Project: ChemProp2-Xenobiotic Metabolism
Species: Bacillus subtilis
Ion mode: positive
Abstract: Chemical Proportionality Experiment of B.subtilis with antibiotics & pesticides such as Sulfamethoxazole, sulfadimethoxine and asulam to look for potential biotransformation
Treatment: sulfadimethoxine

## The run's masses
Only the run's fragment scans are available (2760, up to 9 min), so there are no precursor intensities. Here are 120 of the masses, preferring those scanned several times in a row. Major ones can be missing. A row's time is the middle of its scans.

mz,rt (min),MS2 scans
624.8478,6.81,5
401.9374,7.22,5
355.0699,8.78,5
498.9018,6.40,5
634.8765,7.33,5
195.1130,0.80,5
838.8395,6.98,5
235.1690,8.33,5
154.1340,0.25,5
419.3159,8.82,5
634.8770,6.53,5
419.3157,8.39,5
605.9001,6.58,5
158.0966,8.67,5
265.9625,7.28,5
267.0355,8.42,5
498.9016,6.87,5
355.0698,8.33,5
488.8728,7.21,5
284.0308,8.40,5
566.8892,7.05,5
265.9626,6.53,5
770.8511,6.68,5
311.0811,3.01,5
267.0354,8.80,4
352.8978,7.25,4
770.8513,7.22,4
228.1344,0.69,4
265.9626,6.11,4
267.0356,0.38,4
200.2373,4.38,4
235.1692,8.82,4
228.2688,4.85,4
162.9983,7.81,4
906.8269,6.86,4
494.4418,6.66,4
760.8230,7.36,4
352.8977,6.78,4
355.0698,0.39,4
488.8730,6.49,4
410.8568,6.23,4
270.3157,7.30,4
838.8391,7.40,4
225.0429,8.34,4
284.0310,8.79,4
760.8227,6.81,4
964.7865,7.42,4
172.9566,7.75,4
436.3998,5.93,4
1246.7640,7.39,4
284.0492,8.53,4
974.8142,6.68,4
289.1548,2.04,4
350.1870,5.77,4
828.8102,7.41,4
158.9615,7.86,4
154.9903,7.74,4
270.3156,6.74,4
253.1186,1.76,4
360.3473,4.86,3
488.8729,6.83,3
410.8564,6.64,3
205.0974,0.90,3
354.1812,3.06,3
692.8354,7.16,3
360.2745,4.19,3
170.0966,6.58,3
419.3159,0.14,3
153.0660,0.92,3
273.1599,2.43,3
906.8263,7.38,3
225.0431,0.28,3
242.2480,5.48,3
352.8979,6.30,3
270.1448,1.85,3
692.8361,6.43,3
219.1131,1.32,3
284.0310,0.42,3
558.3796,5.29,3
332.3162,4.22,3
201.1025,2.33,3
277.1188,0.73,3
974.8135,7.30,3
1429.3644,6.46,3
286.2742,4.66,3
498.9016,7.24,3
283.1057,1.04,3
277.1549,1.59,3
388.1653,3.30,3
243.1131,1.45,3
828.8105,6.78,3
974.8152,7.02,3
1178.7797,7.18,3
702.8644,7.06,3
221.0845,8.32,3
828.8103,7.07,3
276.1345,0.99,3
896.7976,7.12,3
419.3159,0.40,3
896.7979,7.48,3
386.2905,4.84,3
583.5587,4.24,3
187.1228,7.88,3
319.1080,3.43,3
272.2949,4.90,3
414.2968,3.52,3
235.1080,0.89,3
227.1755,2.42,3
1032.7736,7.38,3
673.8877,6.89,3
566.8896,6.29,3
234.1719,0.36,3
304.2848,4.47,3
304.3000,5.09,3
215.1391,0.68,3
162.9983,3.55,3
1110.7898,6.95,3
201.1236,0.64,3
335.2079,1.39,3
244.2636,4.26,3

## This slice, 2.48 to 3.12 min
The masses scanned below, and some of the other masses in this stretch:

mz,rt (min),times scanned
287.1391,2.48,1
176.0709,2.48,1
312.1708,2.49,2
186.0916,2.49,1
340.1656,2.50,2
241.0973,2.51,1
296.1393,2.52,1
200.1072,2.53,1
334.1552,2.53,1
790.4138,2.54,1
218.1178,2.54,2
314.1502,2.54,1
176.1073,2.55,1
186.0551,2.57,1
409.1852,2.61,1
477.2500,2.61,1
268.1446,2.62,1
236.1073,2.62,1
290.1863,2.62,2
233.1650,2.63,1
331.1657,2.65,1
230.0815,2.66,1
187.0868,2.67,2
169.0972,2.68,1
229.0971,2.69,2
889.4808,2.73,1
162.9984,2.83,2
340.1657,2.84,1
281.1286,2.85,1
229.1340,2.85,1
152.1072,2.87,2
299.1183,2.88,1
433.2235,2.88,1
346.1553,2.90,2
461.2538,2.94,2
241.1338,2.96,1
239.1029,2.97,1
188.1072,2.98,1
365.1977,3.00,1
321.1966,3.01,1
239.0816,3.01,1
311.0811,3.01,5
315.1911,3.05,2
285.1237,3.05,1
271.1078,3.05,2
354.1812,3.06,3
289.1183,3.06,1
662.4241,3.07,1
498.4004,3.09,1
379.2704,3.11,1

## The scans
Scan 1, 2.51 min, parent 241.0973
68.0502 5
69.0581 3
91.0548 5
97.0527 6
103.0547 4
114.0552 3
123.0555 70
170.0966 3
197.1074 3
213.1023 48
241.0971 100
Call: Ion formula C14H13N2O2+; adduct and structure open. Confidence 0.98.
Annotated peaks:
- 68.0502 = C4H6N+
- 91.0548 = C7H7+
- 103.0547 = C8H7+
- 114.0552 = C5H8NO2+
- 123.0555 = C6H7N2O+
- 170.0966 = C12H12N+ (C2HNO2 lost)
- 197.1074 = C13H13N2+ (CO2 lost)
- 213.1023 = C13H13N2O+ (CO lost)
- 241.0971 = precursor

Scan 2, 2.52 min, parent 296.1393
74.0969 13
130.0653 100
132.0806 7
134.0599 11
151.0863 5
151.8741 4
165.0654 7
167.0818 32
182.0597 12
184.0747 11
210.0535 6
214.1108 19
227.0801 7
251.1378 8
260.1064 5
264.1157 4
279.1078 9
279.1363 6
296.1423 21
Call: Ion formula probably C17H18N3O2+. Confidence 0.58.
Annotated peaks:
- 130.0653 = C9H8N+
- 132.0806 = C9H10N+
- 134.0599 = C8H8NO+
- 151.0863 = C8H11N2O+
- 165.0654 = C8H9N2O2+
- 167.0818 = C8H11N2O2+
- 182.0597 = C12H8NO+
- 214.1108 = C13H14N2O+•
- 296.1423 = precursor

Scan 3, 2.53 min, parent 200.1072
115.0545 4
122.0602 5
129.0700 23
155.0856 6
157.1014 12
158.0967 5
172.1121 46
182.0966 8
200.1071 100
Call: Ion formula C13H14NO+; adduct and structure open. Confidence 1.00.
Annotated peaks:
- 115.0545 = C9H7+ (C4H7NO lost)
- 122.0602 = C7H8NO+ (C6H6 lost)
- 129.0700 = C10H9+ (C3H5NO lost)
- 155.0856 = C12H11+ (CH3NO lost)
- 157.1014 = C12H13+ (HNCO lost)
- 158.0967 = C11H12N+ (C2H2O lost)
- 172.1121 = C12H14N+ (CO lost)
- 182.0966 = C13H12N+ (H2O lost)
- 200.1071 = precursor

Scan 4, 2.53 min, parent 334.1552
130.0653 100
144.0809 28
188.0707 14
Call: C20H19N3O2, [M+H]+, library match (level 2). SMILES c1ccc2c(CNC(Cc3c[nH]c4ccccc34)C(=O)O)c[nH]c2c1.
Annotated peaks:
- 130.0653 = C9H8N+ indolylmethyl (quinolinium)
- 144.0809 = C10H10N+
- 188.0707 = C11H10NO2+ from *C(Cc1c[nH]c2ccccc12)C(=O)O

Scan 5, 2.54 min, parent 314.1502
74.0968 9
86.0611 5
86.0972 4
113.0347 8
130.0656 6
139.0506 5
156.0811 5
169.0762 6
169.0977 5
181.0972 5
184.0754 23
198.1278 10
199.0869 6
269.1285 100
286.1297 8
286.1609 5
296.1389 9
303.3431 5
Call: Likely formula C17H19N3O3 ([M+H]+, ion C17H20N3O3+). Confidence 0.74.
Annotated peaks:
- 74.0968 = C4H12N+
- 86.0611 = C4H8NO+
- 86.0972 = C5H12N+
- 113.0347 = C4H5N2O2+
- 130.0656 = C9H8N+
- 139.0506 = C6H7N2O2+
- 156.0811 = C11H10N+
- 169.0762 = C11H9N2+
- 169.0977 = C8H13N2O2+
- 181.0972 = C9H13N2O2+
- 184.0754 = C12H10NO+
- 198.1278 = C14H16N+
- 199.0869 = C12H11N2O+
- 269.1285 = C16H17N2O2+ (CH3NO lost)

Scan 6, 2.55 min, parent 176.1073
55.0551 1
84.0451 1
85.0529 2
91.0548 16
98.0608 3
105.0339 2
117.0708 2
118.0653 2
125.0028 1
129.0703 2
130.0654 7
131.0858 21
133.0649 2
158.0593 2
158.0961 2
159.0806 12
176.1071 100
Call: Ion formula C11H14NO+; adduct and structure open. Confidence 1.00.
Annotated peaks:
- 55.0551 = C4H7+
- 84.0451 = C4H6NO+ (C7H8 lost)
- 91.0548 = C7H7+ (C4H7NO lost)
- 98.0608 = C5H8NO+ (C6H6 lost)
- 105.0339 = C7H5O+ (C4H9N lost)
- 117.0708 = C9H9+ (C2H5NO lost)
- 118.0653 = C8H8N+ (C3H6O lost)
- 129.0703 = C10H9+ (CH5NO lost)
- 130.0654 = C9H8N+ (C2H6O lost)
- 131.0858 = C10H11+ (CH3NO lost)
- 133.0649 = C9H9O+ (C2H5N lost)
- 158.0961 = C11H12N+ (H2O lost)
- 159.0806 = C11H11O+ (NH3 lost)
- 176.1071 = precursor

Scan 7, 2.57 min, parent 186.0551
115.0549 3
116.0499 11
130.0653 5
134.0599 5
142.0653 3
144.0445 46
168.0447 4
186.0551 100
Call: Ion formula C11H8NO2+; adduct and structure open. Confidence 1.00.
Annotated peaks:
- 115.0549 = C9H7+ (C2HNO2 lost)
- 116.0499 = C8H6N+ (C3H2O2 lost)
- 130.0653 = C9H8N+ (C2O2 lost)
- 142.0653 = C10H8N+ (CO2 lost)
- 144.0445 = C9H6NO+ (C2H2O lost)
- 168.0447 = C11H6NO+ (H2O lost)
- 186.0551 = precursor

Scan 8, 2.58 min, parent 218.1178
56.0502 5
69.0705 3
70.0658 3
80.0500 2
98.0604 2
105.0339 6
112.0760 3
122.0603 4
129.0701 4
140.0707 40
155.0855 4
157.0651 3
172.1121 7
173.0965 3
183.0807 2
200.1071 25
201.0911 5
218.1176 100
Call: Likely formula C13H15NO2 ([M+H]+, ion C13H16NO2+). Confidence 0.99.
Possible structures for C13H15NO2 [M+H]+ (probability):
- 3-benzoylazepan-2-one, O=C1NCCCCC1C(=O)c1ccccc1, p=35%
- 3-phenacylpiperidin-2-one, O=C(CC1CCCNC1=O)c1ccccc1 (in silico), p=4%
- not listed, p=61%
Annotated peaks:
- 56.0502 = C3H6N+
- 69.0705 = C5H9+
- 70.0658 = C4H8N+
- 80.0500 = C5H6N+
- 98.0604 = C5H8NO+
- 105.0339 = C7H5O+
- 112.0760 = C6H10NO+
- 122.0603 = C7H8NO+ (C6H8O lost)
- 129.0701 = C10H9+ (C3H7NO2 lost)
- 140.0707 = C7H10NO2+ (C6H6 lost)
- 155.0855 = C12H11+ (CH5NO2 lost)
- 157.0651 = C11H9O+ (C2H7NO lost)
- 172.1121 = C12H14N+ (CH2O2 lost)
- 173.0965 = C12H13O+ (CH3NO lost)
- 183.0807 = C13H11O+ (H2O + NH3 lost)
- 200.1071 = C13H14NO+ (H2O lost)
- 201.0911 = C13H13O2+ (NH3 lost)
- 218.1176 = precursor

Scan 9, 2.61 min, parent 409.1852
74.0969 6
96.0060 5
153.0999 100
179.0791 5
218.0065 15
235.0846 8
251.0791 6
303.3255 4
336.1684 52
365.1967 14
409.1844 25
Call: Likely formula C20H26N4O4 ([M+Na]+, ion C20H26N4NaO4+). Confidence 0.97.
Annotated peaks:
- 74.0969 = C4H12N+
- 96.0060 = C2H3NNaO2+
- 153.0999 = C6H14N2NaO+
- 179.0791 = C7H12N2NaO2+
- 235.0846 = C13H12N2NaO+
- 251.0791 = C13H12N2NaO2+
- 336.1684 = C18H23N3NaO2+ (C2H3NO2 lost)
- 365.1967 = C19H26N4NaO2+ (CO2 lost)
- 409.1844 = precursor

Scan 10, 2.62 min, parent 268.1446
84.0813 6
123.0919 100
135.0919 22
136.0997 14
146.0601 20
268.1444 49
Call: Likely formula C16H17N3O ([M+H]+, ion C16H18N3O+). Confidence 0.80.
Annotated peaks:
- 84.0813 = C5H10N+
- 123.0919 = C7H11N2+
- 135.0919 = C8H11N2+
- 136.0997 = C8H12N2+•
- 146.0601 = C9H8NO+
- 268.1444 = precursor

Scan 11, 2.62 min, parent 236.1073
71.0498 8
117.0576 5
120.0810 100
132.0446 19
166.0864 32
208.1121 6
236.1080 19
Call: Ion formula C16H14NO+; adduct and structure open. Confidence 0.94.
Annotated peaks:
- 71.0498 = C4H7O+
- 120.0810 = C8H10N+
- 132.0446 = C8H6NO+
- 208.1121 = C15H14N+ (CO lost)
- 236.1080 = precursor

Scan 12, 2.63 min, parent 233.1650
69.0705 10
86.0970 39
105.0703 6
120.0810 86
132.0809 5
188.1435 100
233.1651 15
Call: Ion formula C14H21N2O+; adduct and structure open. Confidence 0.99. Likely class: Carboxylic acids and derivatives.
Annotated peaks:
- 69.0705 = C5H9+
- 86.0970 = C5H12N+
- 105.0703 = C8H9+
- 120.0810 = C8H10N+
- 132.0809 = C9H10N+
- 188.1435 = C13H18N+ (CH3NO lost)
- 233.1651 = precursor

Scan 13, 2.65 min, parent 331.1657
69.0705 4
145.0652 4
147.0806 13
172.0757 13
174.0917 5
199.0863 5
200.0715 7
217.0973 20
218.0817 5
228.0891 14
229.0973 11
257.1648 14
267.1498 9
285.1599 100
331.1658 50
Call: Ion formula C18H23N2O4+; adduct and structure open. Confidence 1.00. Likely class: Carboxylic acids and derivatives.
Annotated peaks:
- 69.0705 = C5H9+
- 145.0652 = C10H9O+
- 147.0806 = C10H11O+
- 172.0757 = C11H10NO+
- 174.0917 = C11H12NO+
- 199.0863 = C12H11N2O+
- 200.0715 = C12H10NO2+
- 217.0973 = C12H13N2O2+
- 218.0817 = C12H12NO3+
- 228.0891 = C13H12N2O2+•
- 229.0973 = C13H13N2O2+
- 257.1648 = C16H21N2O+ (C2H2O3 lost)
- 267.1498 = C17H19N2O+ (CH2O2 + H2O lost)
- 285.1599 = C17H21N2O2+ (CH2O2 lost)
- 331.1658 = precursor

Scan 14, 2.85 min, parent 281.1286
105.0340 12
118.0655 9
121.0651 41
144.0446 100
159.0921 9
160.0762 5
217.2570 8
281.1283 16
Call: [M+H]+ of C17H16N2O2; a weak lead is N-[2-(4-hydroxyphenyl)ethyl]-1H-indole-2-carboxamide, O=C(NCCc1ccc(O)cc1)c1cc2ccccc2[nH]1 or something close to it. Confidence 0.50. Likely class: Indoles and derivatives.
Possible structures for C17H16N2O2 [M+H]+ (probability):
- N-[2-(4-hydroxyphenyl)ethyl]-1H-indole-2-carboxamide, O=C(NCCc1ccc(O)cc1)c1cc2ccccc2[nH]1, p=42%
- N-[2-(4-hydroxyphenyl)ethyl]-1H-indole-3-carboxamide, O=C(NCCc1ccc(O)cc1)c1c[nH]c2ccccc12, p=4%
- not listed, p=54%
Annotated peaks:
- 105.0340 = C7H5O+
- 118.0655 = C8H8N+
- 121.0651 = C8H9O+
- 144.0446 = C9H6NO+
- 159.0921 = C10H11N2+
- 160.0762 = C10H10NO+
- 281.1283 = precursor

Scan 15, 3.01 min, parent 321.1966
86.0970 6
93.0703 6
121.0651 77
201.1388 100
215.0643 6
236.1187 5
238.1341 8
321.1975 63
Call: Ion formula C21H25N2O+; adduct and structure open. Confidence 0.99.
Annotated peaks:
- 86.0970 = C5H12N+
- 93.0703 = C7H9+
- 121.0651 = C8H9O+
- 201.1388 = C13H17N2+
- 321.1975 = precursor

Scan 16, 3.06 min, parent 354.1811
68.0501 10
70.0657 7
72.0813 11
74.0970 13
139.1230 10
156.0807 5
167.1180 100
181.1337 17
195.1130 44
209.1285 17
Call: Ion formula probably C20H24N3O3+. Confidence 0.69.
Annotated peaks:
- 68.0501 = C4H6N+
- 70.0657 = C4H8N+
- 72.0813 = C4H10N+
- 74.0970 = C4H12N+
- 139.1230 = C8H15N2+
- 156.0807 = C11H10N+
- 167.1180 = C9H15N2O+
- 181.1337 = C10H17N2O+
- 195.1130 = C10H15N2O2+
- 209.1285 = C11H17N2O2+

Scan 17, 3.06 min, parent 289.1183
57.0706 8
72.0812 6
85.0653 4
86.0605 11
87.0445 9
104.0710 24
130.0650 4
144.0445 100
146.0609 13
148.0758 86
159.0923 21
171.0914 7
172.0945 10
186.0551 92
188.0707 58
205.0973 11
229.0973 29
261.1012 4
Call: Likely formula C15H16N2O4 ([M+H]+, ion C15H17N2O4+). Confidence 0.98.
Annotated peaks:
- 57.0706 = C4H9+
- 72.0812 = C4H10N+
- 85.0653 = C5H9O+
- 86.0605 = C4H8NO+
- 87.0445 = C4H7O2+
- 104.0710 = C4H10NO2+
- 130.0650 = C9H8N+
- 144.0445 = C9H6NO+
- 146.0609 = C9H8NO+
- 148.0758 = C9H10NO+
- 159.0923 = C10H11N2+
- 171.0914 = C11H11N2+
- 186.0551 = C11H8NO2+
- 188.0707 = C11H10NO2+
- 205.0973 = C11H13N2O2+ (C4H4O2 lost)
- 229.0973 = C13H13N2O2+ (C2H4O2 lost)

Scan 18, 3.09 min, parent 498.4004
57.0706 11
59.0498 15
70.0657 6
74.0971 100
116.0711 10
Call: Small ions: 116.0711 C5H10NO2+, 74.0971 C4H12N+, 70.0657 C4H8N+.

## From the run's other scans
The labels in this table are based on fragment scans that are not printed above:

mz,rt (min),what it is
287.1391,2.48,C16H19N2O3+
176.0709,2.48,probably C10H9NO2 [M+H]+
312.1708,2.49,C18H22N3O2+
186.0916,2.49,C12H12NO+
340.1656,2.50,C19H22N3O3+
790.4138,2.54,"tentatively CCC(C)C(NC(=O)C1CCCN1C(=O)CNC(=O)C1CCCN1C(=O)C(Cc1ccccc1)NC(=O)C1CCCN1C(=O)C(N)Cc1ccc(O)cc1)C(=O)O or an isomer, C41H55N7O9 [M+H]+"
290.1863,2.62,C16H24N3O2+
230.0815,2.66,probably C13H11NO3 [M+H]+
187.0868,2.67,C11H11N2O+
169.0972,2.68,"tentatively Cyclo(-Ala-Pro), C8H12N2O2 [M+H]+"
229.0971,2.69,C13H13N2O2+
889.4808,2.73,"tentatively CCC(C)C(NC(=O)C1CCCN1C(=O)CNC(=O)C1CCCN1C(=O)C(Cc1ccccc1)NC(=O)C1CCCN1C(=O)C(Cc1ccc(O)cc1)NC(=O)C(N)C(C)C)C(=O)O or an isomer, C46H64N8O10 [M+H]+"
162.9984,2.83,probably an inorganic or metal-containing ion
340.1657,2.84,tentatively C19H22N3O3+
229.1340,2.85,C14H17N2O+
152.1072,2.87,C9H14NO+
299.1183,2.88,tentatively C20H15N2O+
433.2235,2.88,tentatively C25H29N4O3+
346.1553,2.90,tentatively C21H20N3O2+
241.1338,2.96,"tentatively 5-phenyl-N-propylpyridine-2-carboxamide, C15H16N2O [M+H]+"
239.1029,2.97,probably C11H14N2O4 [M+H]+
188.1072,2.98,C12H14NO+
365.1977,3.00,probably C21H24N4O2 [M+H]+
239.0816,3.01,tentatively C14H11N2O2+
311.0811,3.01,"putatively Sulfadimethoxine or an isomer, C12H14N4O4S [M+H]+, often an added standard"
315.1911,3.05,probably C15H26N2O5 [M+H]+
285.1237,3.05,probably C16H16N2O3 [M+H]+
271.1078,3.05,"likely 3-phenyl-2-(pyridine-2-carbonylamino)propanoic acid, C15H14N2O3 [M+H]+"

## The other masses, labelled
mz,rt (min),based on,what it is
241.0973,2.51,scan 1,C14H13N2O2+
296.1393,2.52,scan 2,tentatively C17H18N3O2+
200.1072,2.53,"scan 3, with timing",probably [M+H-H2O]+ of the molecule that gives 218.1178 (C13H15NO2)
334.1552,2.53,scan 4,"putatively O=C(O)C(Cc1c[nH]c2ccccc12)NCc1c[nH]c2ccccc12, C20H19N3O2 [M+H]+"
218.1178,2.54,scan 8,probably C13H15NO2 [M+H]+
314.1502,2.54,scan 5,probably C17H19N3O3 [M+H]+
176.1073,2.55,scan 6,C11H14NO+
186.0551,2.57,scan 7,C11H8NO2+
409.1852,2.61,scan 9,probably C20H26N4O4 [M+Na]+
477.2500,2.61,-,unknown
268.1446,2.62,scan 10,probably C16H17N3O [M+H]+
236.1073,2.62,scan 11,C16H14NO+
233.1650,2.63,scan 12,C14H21N2O+
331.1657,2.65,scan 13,C18H23N2O4+
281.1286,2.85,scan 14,"tentatively N-[2-(4-hydroxyphenyl)ethyl]-1H-indole-2-carboxamide or an isomer, C17H16N2O2 [M+H]+"
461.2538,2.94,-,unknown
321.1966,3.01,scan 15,C21H25N2O+
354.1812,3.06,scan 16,tentatively C20H24N3O3+
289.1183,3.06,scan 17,probably C15H16N2O4 [M+H]+
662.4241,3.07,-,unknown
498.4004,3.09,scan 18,unknown
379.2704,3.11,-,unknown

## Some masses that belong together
- At 2.54 min, 2 masses probably come from one molecule, C13H15NO2: 218.1178 [M+H]+ and 200.1072 [M+H-H2O]+.